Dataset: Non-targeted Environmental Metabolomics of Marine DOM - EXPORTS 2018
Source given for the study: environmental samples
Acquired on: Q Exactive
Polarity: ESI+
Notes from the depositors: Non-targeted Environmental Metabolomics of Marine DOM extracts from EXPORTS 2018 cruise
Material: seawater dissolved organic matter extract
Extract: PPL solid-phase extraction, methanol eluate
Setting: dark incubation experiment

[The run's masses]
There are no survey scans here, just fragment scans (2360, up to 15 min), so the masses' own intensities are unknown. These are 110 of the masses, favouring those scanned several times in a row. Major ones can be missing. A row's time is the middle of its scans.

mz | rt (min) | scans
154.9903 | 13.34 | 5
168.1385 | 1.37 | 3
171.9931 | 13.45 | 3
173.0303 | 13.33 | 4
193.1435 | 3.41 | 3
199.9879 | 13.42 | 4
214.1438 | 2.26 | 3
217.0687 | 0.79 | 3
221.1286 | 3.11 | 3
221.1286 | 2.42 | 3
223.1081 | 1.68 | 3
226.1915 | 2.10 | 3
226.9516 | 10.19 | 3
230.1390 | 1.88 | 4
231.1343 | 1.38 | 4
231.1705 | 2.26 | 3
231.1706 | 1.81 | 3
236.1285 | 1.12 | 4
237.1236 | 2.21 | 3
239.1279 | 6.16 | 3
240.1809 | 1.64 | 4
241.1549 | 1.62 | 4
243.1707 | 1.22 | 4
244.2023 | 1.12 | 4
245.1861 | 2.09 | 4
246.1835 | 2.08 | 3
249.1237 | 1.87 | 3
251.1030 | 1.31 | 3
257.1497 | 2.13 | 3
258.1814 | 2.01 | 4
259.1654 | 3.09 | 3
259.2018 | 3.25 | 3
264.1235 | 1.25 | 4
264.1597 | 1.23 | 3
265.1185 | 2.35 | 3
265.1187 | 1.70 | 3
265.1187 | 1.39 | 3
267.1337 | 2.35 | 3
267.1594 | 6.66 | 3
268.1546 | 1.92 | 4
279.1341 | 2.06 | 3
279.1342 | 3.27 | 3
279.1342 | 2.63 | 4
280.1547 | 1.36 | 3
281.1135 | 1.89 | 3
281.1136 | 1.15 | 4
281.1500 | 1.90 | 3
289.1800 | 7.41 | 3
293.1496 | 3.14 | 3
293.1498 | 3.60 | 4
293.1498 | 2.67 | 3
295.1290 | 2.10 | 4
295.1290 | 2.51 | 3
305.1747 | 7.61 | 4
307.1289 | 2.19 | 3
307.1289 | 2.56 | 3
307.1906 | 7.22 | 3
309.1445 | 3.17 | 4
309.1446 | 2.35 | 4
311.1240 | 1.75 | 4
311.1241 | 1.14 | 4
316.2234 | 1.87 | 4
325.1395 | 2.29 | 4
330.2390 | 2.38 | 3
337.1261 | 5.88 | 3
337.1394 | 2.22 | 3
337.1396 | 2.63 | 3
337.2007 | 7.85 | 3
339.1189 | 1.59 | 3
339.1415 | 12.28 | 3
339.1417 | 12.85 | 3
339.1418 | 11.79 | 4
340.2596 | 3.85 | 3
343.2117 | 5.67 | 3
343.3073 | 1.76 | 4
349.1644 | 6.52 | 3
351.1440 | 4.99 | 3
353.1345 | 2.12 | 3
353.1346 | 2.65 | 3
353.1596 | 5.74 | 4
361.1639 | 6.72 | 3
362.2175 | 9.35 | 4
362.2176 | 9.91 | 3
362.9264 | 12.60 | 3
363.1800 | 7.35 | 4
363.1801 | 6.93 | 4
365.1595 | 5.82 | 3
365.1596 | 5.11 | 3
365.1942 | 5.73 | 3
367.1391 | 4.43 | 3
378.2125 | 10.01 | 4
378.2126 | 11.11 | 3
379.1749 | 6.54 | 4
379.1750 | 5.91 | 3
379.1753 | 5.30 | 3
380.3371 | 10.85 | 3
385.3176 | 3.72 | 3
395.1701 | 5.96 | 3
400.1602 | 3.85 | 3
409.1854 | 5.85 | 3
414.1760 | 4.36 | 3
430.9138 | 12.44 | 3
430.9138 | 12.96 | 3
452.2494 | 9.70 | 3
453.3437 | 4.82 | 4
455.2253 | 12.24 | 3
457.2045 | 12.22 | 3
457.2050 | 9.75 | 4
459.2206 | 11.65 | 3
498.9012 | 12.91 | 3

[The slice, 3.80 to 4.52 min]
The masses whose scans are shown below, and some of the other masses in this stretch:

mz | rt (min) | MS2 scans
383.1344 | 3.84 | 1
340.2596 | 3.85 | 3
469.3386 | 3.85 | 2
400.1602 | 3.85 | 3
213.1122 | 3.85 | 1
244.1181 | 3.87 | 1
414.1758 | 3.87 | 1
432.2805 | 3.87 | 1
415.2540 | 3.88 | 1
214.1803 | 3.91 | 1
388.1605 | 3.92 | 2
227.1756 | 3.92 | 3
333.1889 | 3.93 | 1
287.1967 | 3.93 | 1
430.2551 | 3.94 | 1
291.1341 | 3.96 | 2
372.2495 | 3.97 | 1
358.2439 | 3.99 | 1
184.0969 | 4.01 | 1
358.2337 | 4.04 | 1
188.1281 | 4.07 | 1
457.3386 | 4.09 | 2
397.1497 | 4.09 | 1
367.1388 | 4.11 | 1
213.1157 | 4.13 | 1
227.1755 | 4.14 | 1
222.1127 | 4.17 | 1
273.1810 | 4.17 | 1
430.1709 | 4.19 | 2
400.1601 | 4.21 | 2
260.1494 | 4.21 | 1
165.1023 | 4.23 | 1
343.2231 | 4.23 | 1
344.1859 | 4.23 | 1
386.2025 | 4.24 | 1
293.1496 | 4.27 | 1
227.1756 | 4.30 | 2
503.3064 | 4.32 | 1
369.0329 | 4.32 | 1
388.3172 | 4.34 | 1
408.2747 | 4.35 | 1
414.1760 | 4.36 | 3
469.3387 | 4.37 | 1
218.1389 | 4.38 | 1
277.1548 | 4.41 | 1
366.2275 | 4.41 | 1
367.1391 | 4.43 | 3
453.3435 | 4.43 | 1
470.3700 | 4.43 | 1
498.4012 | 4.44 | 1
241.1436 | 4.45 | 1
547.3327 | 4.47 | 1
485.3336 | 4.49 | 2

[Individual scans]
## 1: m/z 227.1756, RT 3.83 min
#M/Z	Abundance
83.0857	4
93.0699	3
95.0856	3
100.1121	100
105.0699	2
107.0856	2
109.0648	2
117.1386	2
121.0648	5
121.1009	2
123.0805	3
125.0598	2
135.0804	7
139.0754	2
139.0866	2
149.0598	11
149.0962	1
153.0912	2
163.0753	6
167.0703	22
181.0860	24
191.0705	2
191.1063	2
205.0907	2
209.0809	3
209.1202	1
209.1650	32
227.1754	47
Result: Ion C12H23N2O2+, likely [M+H]+ of C12H22N2O2; structure open. Estimated probability 0.77.
Peaks: 83.0857 C6H11+ (C6H12N2O2 lost); 100.1121 C6H14N+ (C6H9NO2 lost); 121.0648 C8H9O+; 135.0804 C9H11O+; 209.1650 C12H21N2O+ (H2O lost); 227.1754 C12H23N2O2+ (precursor)

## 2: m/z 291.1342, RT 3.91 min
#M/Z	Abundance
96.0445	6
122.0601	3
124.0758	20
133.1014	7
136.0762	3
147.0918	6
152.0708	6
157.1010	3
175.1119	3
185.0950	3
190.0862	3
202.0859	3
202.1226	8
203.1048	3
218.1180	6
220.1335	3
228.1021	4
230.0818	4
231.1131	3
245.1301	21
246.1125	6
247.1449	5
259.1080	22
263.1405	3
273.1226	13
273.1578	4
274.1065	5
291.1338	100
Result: Ion formula C15H19N2O4+; adduct and structure open. Estimated probability 0.99.
Peaks: 96.0445 C5H6NO+ (C10H13NO3 lost); 122.0601 C7H8NO+ (C8H11NO3 lost); 124.0758 C7H10NO+ (C8H9NO3 lost); 133.1014 C10H13+ (C5H6N2O4 lost); 136.0762 C8H10NO+ (C7H9NO3 lost); 147.0918 C9H11N2+ (C6H8O4 lost); 152.0708 C8H10NO2+ (C7H9NO2 lost); 157.1010 C12H13+ (C3H6N2O4 lost); 175.1119 C12H15O+ (C3H4N2O3 lost); 190.0862 C11H12NO2+ (C4H7NO2 lost); 202.0859 C12H12NO2+ (C3H7NO2 lost); 202.1226 C13H16NO+ (C2H3NO3 lost); 218.1180 C13H16NO2+ (C2H3NO2 lost); 220.1335 C13H18NO2+ (C2HNO2 lost); 228.1021 C14H14NO2+ (CH5NO2 lost); 230.0818 C13H12NO3+ (C2H7NO lost); 231.1131 C13H15N2O2+ (C2H4O2 lost); 246.1125 C14H16NO3+ (CH3NO lost); 247.1449 C14H19N2O2+ (CO2 lost); 259.1080 C14H15N2O3+ (CH4O lost); 273.1226 C15H17N2O3+ (H2O lost); 291.1338 C15H19N2O4+ (precursor)

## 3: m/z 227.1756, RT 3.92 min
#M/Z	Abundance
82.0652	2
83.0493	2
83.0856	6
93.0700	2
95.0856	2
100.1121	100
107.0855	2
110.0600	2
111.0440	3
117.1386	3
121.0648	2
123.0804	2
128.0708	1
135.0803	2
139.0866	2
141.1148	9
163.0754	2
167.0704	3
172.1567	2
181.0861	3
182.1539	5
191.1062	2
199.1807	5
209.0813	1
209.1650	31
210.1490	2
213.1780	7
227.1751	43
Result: Ion formula C12H23N2O2+; adduct and structure open. Estimated probability 0.99.
Peaks: 83.0856 C6H11+ (C6H12N2O2 lost); 100.1121 C6H14N+ (C6H9NO2 lost); 182.1539 C11H20NO+ (CH3NO lost); 199.1807 C11H23N2O+ (CO lost); 209.1650 C12H21N2O+ (H2O lost); 227.1751 C12H23N2O2+ (precursor)

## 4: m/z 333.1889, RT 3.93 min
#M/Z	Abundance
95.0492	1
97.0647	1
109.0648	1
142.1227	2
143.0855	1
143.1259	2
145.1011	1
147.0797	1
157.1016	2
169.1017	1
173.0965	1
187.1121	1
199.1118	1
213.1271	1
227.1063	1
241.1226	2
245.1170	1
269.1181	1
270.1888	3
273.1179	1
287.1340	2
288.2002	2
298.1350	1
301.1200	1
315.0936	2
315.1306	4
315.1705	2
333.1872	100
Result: Tentative composition C14H30NaO7+. This ion alone may not settle the call.

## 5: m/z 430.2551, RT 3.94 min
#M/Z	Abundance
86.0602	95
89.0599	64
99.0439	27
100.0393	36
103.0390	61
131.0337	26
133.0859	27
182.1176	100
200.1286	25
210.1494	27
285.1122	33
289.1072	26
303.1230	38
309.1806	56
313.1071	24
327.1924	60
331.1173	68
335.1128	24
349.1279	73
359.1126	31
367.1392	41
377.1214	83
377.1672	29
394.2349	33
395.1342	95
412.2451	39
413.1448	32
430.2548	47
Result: Tentative composition C20H36N3O7+. Estimated probability 0.56.
Peaks: 86.0602 C4H8NO+; 89.0599 C4H9O2+; 99.0439 C5H7O2+; 100.0393 C4H6NO2+; 103.0390 C4H7O3+; 131.0337 C5H7O4+; 133.0859 C6H13O3+; 182.1176 C10H16NO2+; 200.1286 C10H18NO3+; 210.1494 C12H20NO2+; 309.1806 C16H25N2O4+ (C4H11NO3 lost); 327.1924 C16H27N2O5+ (C4H9NO2 lost); 394.2349 C20H32N3O5+ (2 H2O lost); 412.2451 C20H34N3O6+ (H2O lost); 430.2548 C20H36N3O7+ (precursor)

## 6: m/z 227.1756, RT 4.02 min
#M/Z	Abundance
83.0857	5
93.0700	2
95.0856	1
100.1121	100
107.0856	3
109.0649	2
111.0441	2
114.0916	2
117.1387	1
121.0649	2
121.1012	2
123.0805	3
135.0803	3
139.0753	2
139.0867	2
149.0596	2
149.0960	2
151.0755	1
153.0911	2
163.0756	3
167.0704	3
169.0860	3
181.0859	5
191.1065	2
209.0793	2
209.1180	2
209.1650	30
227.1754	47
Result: Ion formula C12H23N2O2+; adduct and structure open. May be an in-source fragment. Estimated probability 1.00.
Peaks: 83.0857 C6H11+ (C6H12N2O2 lost); 100.1121 C6H14N+ (C6H9NO2 lost); 209.1650 C12H21N2O+ (H2O lost); 227.1754 C12H23N2O2+ (precursor)

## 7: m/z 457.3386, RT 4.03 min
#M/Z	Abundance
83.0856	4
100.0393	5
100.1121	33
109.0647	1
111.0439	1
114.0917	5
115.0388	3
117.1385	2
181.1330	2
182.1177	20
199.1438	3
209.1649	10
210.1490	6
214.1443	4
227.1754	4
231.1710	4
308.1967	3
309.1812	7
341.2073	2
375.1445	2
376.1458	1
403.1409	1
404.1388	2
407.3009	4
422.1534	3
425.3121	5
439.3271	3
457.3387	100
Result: Ion C23H45N4O5+, likely [M+H]+ of C23H44N4O5; structure open. Estimated probability 0.96. Likely class: Carboxylic acids and derivatives.
Structure candidates for C23H44N4O5 [M+H]+, most likely first: COC(=O)CCC(=O)NCCCCCCNC(=O)CCCCC(=O)NCCCCCCN (in silico): 0.16; none of these: 0.84
Peaks: 83.0856 C6H11+; 100.0393 C4H6NO2+; 100.1121 C6H14N+; 109.0647 C7H9O+; 111.0439 C6H7O2+; 114.0917 C6H12NO+; 115.0388 C5H7O3+; 117.1385 C6H17N2+; 181.1330 C10H17N2O+; 182.1177 C10H16NO2+; 199.1438 C10H19N2O2+; 209.1649 C12H21N2O+; 210.1490 C12H20NO2+; 214.1443 C11H20NO3+; 227.1754 C12H23N2O2+; 231.1710 C11H23N2O3+; 341.2073 C17H29N2O5+ (C6H16N2 lost); 407.3009 C22H39N4O3+; 425.3121 C22H41N4O4+ (CH4O lost); 439.3271 C23H43N4O4+ (H2O lost); 457.3387 C23H45N4O5+ (precursor)

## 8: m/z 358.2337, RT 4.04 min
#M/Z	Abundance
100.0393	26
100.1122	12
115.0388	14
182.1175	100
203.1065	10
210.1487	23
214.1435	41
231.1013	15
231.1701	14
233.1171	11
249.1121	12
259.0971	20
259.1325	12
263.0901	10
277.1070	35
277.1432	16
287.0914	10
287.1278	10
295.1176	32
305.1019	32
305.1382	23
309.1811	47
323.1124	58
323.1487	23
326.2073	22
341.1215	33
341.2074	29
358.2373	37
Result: Ion formula C17H32N3O5+; adduct and structure open. A better scan would help confirm this.

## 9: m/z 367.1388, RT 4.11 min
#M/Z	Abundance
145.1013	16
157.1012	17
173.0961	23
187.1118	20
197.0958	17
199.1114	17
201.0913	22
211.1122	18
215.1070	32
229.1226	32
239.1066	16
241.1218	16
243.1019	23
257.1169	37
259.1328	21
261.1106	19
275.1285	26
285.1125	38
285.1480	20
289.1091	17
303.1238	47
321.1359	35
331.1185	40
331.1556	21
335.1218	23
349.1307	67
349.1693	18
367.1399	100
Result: Ion C18H23O8+, likely [M+H]+ of C18H22O8; structure open. Estimated probability 0.88.
Peaks: 145.1013 C11H13+; 157.1012 C12H13+; 173.0961 C12H13O+ (C6H10O7 lost); 187.1118 C13H15O+ (C5H8O7 lost); 197.0958 C14H13O+ (C4H10O7 lost); 199.1114 C14H15O+ (C4H8O7 lost); 201.0913 C13H13O2+ (C5H10O6 lost); 211.1122 C15H15O+ (C3H8O7 lost); 215.1070 C14H15O2+ (C4H8O6 lost); 229.1226 C15H17O2+ (C3H6O6 lost); 239.1066 C16H15O2+; 241.1218 C16H17O2+ (C2H6O6 lost); 243.1019 C15H15O3+ (C3H8O5 lost); 257.1169 C16H17O3+ (C2H6O5 lost); 259.1328 C16H19O3+ (C2H4O5 lost); 275.1285 C16H19O4+ (C2H4O4 lost); 285.1125 C17H17O4+; 303.1238 C17H19O5+ (CH2O2 + H2O lost); 331.1185 C18H19O6+ (2 H2O lost); 367.1399 C18H23O8+ (precursor)

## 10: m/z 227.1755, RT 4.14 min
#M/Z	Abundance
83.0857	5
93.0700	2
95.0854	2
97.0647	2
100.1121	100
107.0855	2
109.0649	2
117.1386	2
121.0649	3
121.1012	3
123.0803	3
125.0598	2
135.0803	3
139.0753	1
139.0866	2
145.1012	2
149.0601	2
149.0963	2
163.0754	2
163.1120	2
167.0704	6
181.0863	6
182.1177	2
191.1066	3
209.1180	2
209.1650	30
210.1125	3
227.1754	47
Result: Ion formula C12H23N2O2+; adduct and structure open. Estimated probability 1.00.
Peaks: 83.0857 C6H11+ (C6H12N2O2 lost); 100.1121 C6H14N+ (C6H9NO2 lost); 209.1650 C12H21N2O+ (H2O lost); 227.1754 C12H23N2O2+ (precursor)

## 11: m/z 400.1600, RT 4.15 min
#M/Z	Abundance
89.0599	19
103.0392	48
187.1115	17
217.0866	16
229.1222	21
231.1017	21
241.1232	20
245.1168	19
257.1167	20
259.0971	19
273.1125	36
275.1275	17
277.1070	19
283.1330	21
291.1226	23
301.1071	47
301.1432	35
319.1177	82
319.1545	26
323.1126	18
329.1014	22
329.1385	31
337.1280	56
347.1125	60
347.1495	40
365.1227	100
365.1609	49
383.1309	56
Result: Ion C18H26NO9+, likely [M+NH4]+ of C18H22O9; structure open. Estimated probability 0.97.
Peaks: 89.0599 C4H9O2+; 103.0392 C4H7O3+; 187.1115 C13H15O+; 217.0866 C13H13O3+ (C5H13NO6 lost); 229.1222 C15H17O2+ (C3H9NO7 lost); 231.1017 C14H15O3+ (C4H11NO6 lost); 241.1232 C16H17O2+; 245.1168 C15H17O3+ (C3H9NO6 lost); 257.1167 C16H17O3+; 259.0971 C15H15O4+; 273.1125 C16H17O4+; 275.1275 C16H19O4+ (C2H7NO5 lost); 277.1070 C15H17O5+ (C3H9NO4 lost); 291.1226 C16H19O5+ (C2H7NO4 lost); 301.1071 C17H17O5+; 319.1177 C17H19O6+; 323.1126 C16H19O7+ (C2H7NO2 lost); 329.1014 C18H17O6+; 337.1280 C17H21O7+ (CH5NO2 lost); 347.1125 C18H19O7+ (2 H2O + NH3 lost); 365.1227 C18H21O8+ (H2O + NH3 lost)

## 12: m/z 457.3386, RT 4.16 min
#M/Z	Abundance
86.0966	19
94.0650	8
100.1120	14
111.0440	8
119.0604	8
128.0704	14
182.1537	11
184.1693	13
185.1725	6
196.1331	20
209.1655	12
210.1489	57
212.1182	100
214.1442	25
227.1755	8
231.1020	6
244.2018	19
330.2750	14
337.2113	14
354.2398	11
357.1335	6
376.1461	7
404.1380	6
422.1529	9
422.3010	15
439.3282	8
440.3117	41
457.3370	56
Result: Ion C23H45N4O5+, likely [M+H]+ of C23H44N4O5; structure open. Estimated probability 0.82.
Peaks: 86.0966 C5H12N+; 94.0650 C6H8N+; 100.1120 C6H14N+; 111.0440 C6H7O2+; 119.0604 C7H7N2+; 128.0704 C6H10NO2+; 182.1537 C11H20NO+; 184.1693 C11H22NO+; 196.1331 C11H18NO2+; 209.1655 C12H21N2O+; 210.1489 C12H20NO2+; 212.1182 C13H14N3+; 214.1442 C11H20NO3+; 227.1755 C12H23N2O2+; 231.1020 C14H15O3+; 244.2018 C12H26N3O2+; 330.2750 C17H36N3O3+ (C6H9NO2 lost); 354.2398 C18H32N3O4+ (C5H13NO lost); 422.3010 C23H40N3O4+ (H2O + NH3 lost); 439.3282 C23H43N4O4+ (H2O lost); 440.3117 C23H42N3O5+ (NH3 lost); 457.3370 C23H45N4O5+ (precursor)

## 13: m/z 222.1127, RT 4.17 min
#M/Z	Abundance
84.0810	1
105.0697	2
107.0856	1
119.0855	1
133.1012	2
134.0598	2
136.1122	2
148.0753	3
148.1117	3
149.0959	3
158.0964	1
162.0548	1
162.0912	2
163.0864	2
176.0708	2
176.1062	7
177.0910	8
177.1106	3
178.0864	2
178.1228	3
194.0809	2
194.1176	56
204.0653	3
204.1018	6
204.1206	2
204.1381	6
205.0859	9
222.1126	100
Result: Ion formula C12H16NO3+; adduct and structure open. Estimated probability 1.00.
Peaks: 148.0753 C9H10NO+ (C3H6O2 lost); 148.1117 C10H14N+ (C2H2O3 lost); 149.0959 C10H13O+ (C2H3NO2 lost); 176.1062 C11H14NO+ (CH2O2 lost); 177.0910 C11H13O2+ (CH3NO lost); 178.1228 C11H16NO+ (CO2 lost); 194.1176 C11H16NO2+ (CO lost); 204.1018 C12H14NO2+ (H2O lost); 205.0859 C12H13O3+ (NH3 lost); 222.1126 C12H16NO3+ (precursor)

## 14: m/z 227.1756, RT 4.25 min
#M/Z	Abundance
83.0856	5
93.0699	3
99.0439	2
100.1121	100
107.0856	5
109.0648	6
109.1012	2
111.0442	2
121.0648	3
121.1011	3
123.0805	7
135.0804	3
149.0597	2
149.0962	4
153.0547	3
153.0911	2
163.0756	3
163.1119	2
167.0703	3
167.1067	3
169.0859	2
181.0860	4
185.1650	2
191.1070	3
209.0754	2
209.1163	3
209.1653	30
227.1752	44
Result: Ion formula C12H23N2O2+; adduct and structure open. Estimated probability 1.00.
Peaks: 83.0856 C6H11+ (C6H12N2O2 lost); 100.1121 C6H14N+ (C6H9NO2 lost); 107.0856 C8H11+ (C4H12N2O2 lost); 109.0648 C7H9O+ (C5H14N2O lost); 209.1653 C12H21N2O+ (H2O lost); 227.1752 C12H23N2O2+ (precursor)

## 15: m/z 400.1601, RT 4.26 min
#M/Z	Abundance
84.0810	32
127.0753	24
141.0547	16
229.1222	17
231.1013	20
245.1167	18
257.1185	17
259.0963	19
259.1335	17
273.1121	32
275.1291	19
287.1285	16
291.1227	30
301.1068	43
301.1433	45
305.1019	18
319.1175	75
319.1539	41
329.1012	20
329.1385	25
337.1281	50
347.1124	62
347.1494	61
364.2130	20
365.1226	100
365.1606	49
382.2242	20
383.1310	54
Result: Ion formula C18H26NO9+; adduct and structure open. Estimated probability 1.00.
Peaks: 127.0753 C7H11O2+; 141.0547 C7H9O3+; 229.1222 C15H17O2+ (C3H9NO7 lost); 231.1013 C14H15O3+ (C4H11NO6 lost); 245.1167 C15H17O3+ (C3H9NO6 lost); 259.0963 C15H15O4+; 259.1335 C16H19O3+ (C2H7NO6 lost); 273.1121 C16H17O4+; 287.1285 C17H19O4+; 291.1227 C16H19O5+ (C2H7NO4 lost); 301.1068 C17H17O5+; 305.1019 C16H17O6+; 319.1175 C17H19O6+; 329.1012 C18H17O6+; 337.1281 C17H21O7+ (CH5NO2 lost); 347.1124 C18H19O7+ (2 H2O + NH3 lost); 365.1226 C18H21O8+ (H2O + NH3 lost)

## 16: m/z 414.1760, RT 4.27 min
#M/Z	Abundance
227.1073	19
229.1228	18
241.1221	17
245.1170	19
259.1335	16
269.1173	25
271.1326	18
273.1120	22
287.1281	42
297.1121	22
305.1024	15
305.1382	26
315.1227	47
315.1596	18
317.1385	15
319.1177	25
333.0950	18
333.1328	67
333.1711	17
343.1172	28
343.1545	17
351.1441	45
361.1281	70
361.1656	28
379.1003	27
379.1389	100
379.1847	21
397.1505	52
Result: Ion C19H28NO9+, likely [M+NH4]+ of C19H24O9; structure open. Estimated probability 0.98.
Peaks: 227.1073 C15H15O2+; 229.1228 C15H17O2+ (C4H11NO7 lost); 241.1221 C16H17O2+; 245.1170 C15H17O3+ (C4H11NO6 lost); 259.1335 C16H19O3+ (C3H9NO6 lost); 269.1173 C17H17O3+; 271.1326 C17H19O3+; 273.1120 C16H17O4+; 287.1281 C17H19O4+; 297.1121 C18H17O4+; 305.1024 C16H17O6+; 305.1382 C17H21O5+ (C2H7NO4 lost); 315.1227 C18H19O5+; 317.1385 C18H21O5+; 319.1177 C17H19O6+; 333.1328 C18H21O6+; 343.1172 C19H19O6+; 351.1441 C18H23O7+ (CH5NO2 lost); 361.1281 C19H21O7+ (2 H2O + NH3 lost); 379.1389 C19H23O8+ (H2O + NH3 lost); 397.1505 C19H25O9+ (NH3 lost)

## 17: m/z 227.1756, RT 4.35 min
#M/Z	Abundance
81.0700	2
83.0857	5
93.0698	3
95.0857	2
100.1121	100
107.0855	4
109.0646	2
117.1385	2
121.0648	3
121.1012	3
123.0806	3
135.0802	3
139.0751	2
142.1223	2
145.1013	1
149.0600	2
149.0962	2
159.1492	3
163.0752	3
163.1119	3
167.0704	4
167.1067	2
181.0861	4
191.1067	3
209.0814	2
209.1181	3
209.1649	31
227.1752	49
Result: Ion formula C12H23N2O2+; adduct and structure open. Estimated probability 1.00.
Peaks: 83.0857 C6H11+ (C6H12N2O2 lost); 100.1121 C6H14N+ (C6H9NO2 lost); 209.1649 C12H21N2O+ (H2O lost); 227.1752 C12H23N2O2+ (precursor)

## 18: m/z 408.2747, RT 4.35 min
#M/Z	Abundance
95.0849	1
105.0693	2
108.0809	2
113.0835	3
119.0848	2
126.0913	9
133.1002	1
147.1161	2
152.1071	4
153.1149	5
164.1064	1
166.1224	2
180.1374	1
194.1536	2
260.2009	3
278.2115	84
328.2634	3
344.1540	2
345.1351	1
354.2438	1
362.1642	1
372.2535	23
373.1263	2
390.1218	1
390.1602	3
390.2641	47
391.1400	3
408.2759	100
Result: Ion formula C23H38NO5+; adduct and structure open. Estimated probability 0.91.
Peaks: 126.0913 C7H12NO+; 152.1071 C9H14NO+; 278.2115 C17H28NO2+ (C6H10O3 lost); 372.2535 C23H34NO3+ (2 H2O lost); 390.2641 C23H36NO4+ (H2O lost); 408.2759 C23H38NO5+ (precursor)

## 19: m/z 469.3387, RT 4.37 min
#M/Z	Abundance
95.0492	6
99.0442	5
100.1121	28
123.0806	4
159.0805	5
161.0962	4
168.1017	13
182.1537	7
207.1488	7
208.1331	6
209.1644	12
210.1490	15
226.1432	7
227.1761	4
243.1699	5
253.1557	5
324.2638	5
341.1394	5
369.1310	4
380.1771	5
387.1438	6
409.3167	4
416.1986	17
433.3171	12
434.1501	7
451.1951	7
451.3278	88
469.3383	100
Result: Ion C24H45N4O5+, likely [M+H]+ of C24H44N4O5; structure open. Estimated probability 0.90. Likely class: Lactams.
Peaks: 95.0492 C6H7O+; 99.0442 C5H7O2+; 100.1121 C6H14N+; 159.0805 C11H11O+; 161.0962 C11H13O+; 168.1017 C9H14NO2+; 182.1537 C11H20NO+; 207.1488 C12H19N2O+; 208.1331 C12H18NO2+; 209.1644 C12H21N2O+; 210.1490 C12H20NO2+; 226.1432 C12H20NO3+; 227.1761 C12H23N2O2+; 243.1699 C12H23N2O3+; 253.1557 C13H21N2O3+; 324.2638 C18H34N3O2+ (C6H11NO3 lost); 409.3167 C22H41N4O3+ (C2H4O2 lost); 433.3171 C24H41N4O3+ (2 H2O lost); 451.3278 C24H43N4O4+ (H2O lost); 469.3383 C24H45N4O5+ (precursor)

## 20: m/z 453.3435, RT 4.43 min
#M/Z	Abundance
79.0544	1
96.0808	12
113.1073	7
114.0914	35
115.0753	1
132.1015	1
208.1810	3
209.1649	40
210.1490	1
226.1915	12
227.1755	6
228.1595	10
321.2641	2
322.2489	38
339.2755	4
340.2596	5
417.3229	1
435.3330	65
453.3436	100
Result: Ion formula C24H45N4O4+; adduct and structure open. Estimated probability 0.99.
Peaks: 96.0808 C6H10N+; 113.1073 C6H13N2+; 114.0914 C6H12NO+; 209.1649 C12H21N2O+; 226.1915 C12H24N3O+; 227.1755 C12H23N2O2+; 228.1595 C12H22NO3+; 322.2489 C18H32N3O2+ (C6H13NO2 lost); 339.2755 C18H35N4O2+ (C6H10O2 lost); 340.2596 C18H34N3O3+ (C6H11NO lost); 435.3330 C24H43N4O3+ (H2O lost); 453.3436 C24H45N4O4+ (precursor)

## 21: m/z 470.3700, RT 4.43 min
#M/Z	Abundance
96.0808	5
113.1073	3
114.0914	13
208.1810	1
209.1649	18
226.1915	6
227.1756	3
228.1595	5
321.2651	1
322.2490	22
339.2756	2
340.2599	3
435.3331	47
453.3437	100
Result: Tentatively O=C1CCCCCNC(=O)CCCCCNC(=O)CCCCCNC(=O)CCCCCN1 (C24H44N4O4, [M+NH4]+). Estimated probability 0.63. Likely class: Lactams.
Structure candidates for C24H44N4O4 [M+NH4]+, most likely first: O=C1CCCCCNC(=O)CCCCCNC(=O)CCCCCNC(=O)CCCCCN1: 0.63; none of these: 0.37
Peaks: 96.0808 C6H10N+; 114.0914 C6H12NO+; 209.1649 C12H21N2O+; 226.1915 C12H24N3O+; 228.1595 C12H22NO3+; 322.2490 C18H32N3O2+ (C6H16N2O2 lost); 435.3331 C24H43N4O3+ (H2O + NH3 lost); 453.3437 C24H45N4O4+ (NH3 lost)

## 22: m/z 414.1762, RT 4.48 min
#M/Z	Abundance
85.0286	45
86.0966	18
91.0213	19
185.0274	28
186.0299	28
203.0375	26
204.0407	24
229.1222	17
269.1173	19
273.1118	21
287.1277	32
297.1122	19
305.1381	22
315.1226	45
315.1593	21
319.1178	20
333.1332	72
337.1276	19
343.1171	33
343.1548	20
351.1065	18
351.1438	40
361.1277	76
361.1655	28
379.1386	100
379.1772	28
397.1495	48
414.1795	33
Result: Ion formula C19H28NO9+; adduct and structure open. Estimated probability 1.00.
Peaks: 85.0286 C4H5O2+; 229.1222 C15H17O2+ (C4H11NO7 lost); 269.1173 C17H17O3+; 273.1118 C16H17O4+; 287.1277 C17H19O4+; 297.1122 C18H17O4+; 305.1381 C17H21O5+ (C2H7NO4 lost); 315.1226 C18H19O5+; 319.1178 C17H19O6+; 333.1332 C18H21O6+; 337.1276 C17H21O7+ (C2H7NO2 lost); 343.1171 C19H19O6+; 351.1065 C17H19O8+; 351.1438 C18H23O7+ (CH5NO2 lost); 361.1277 C19H21O7+ (2 H2O + NH3 lost); 379.1386 C19H23O8+ (H2O + NH3 lost); 397.1495 C19H25O9+ (NH3 lost); 414.1795 C19H28NO9+ (precursor)

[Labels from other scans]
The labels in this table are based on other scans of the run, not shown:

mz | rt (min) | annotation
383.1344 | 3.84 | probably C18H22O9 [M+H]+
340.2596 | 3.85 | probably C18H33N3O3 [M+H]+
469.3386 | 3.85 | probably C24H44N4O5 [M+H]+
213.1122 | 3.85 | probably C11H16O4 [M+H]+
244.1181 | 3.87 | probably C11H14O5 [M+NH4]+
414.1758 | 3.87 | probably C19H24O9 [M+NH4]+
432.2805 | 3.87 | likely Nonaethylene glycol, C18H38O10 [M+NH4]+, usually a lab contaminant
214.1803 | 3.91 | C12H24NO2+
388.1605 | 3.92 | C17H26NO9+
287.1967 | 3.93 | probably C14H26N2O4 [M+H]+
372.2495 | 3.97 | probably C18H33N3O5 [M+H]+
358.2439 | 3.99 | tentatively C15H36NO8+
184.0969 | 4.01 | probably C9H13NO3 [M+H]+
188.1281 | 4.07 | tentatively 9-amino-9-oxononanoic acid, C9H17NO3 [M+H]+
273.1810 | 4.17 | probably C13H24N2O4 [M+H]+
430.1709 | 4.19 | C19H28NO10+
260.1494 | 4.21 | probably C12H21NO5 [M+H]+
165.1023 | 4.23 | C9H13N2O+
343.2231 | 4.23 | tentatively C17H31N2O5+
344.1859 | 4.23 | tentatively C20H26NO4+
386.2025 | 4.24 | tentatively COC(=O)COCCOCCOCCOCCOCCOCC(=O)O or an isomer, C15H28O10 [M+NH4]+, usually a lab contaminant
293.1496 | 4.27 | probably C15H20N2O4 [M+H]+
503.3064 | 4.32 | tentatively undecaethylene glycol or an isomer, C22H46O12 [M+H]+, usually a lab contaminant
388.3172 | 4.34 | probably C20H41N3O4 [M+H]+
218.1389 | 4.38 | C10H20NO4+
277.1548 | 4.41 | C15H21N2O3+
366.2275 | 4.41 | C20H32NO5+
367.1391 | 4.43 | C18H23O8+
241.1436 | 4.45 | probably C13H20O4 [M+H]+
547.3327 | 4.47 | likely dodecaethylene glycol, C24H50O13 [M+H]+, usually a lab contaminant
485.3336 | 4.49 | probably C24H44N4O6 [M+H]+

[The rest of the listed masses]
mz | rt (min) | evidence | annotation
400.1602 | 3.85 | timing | probably [M+NH4]+ of the molecule that gives 383.1344 (C18H22O9)
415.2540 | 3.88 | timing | probably [M+H]+ of the molecule that gives 432.2805 (likely Nonaethylene glycol), usually a lab contaminant
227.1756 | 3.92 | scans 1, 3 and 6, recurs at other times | probably C12H22N2O2 [M+H]+ (perhaps background, or a peak's tail)
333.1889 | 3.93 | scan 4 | tentatively C14H30NaO7+
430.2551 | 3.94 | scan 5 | tentatively C20H36N3O7+
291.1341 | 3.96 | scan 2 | C15H19N2O4+
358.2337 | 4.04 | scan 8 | probably C17H32N3O5+
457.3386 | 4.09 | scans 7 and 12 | probably C23H44N4O5 [M+H]+
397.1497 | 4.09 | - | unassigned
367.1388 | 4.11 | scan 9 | probably C18H22O8 [M+H]+
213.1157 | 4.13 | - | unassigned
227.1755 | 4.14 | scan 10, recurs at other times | C12H23N2O2+ (perhaps background, or a peak's tail)
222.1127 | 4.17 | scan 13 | C12H16NO3+
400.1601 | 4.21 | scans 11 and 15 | probably C18H22O9 [M+NH4]+
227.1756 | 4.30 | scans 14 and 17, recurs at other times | C12H23N2O2+ (perhaps background, or a peak's tail)
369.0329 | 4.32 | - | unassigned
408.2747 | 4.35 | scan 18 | C23H38NO5+
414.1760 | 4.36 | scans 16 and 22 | probably C19H24O9 [M+NH4]+
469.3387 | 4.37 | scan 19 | probably C24H44N4O5 [M+H]+
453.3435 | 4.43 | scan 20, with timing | probably [M+H]+ of the molecule that gives 470.3700 (tentatively O=C1CCCCCNC(=O)CCCCCNC(=O)CCCCCNC(=O)CCCCCN1), usually a lab contaminant
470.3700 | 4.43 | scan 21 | tentatively O=C1CCCCCNC(=O)CCCCCNC(=O)CCCCCNC(=O)CCCCCN1, C24H44N4O4 [M+NH4]+, usually a lab contaminant
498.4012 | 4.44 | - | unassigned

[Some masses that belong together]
- At 3.84 min, 2 masses probably come from one molecule, C18H22O9: 383.1344 [M+H]+ and 400.1602 [M+NH4]+.
- At 3.87 min, 2 masses probably come from one molecule, likely Nonaethylene glycol (C18H38O10), usually a lab contaminant: 432.2805 [M+NH4]+ and 415.2540 [M+H]+.
- At 4.43 min, 2 masses probably come from one molecule, tentatively O=C1CCCCCNC(=O)CCCCCNC(=O)CCCCCNC(=O)CCCCCN1 (C24H44N4O4), usually a lab contaminant: 470.3700 [M+NH4]+ and 453.3435 [M+H]+.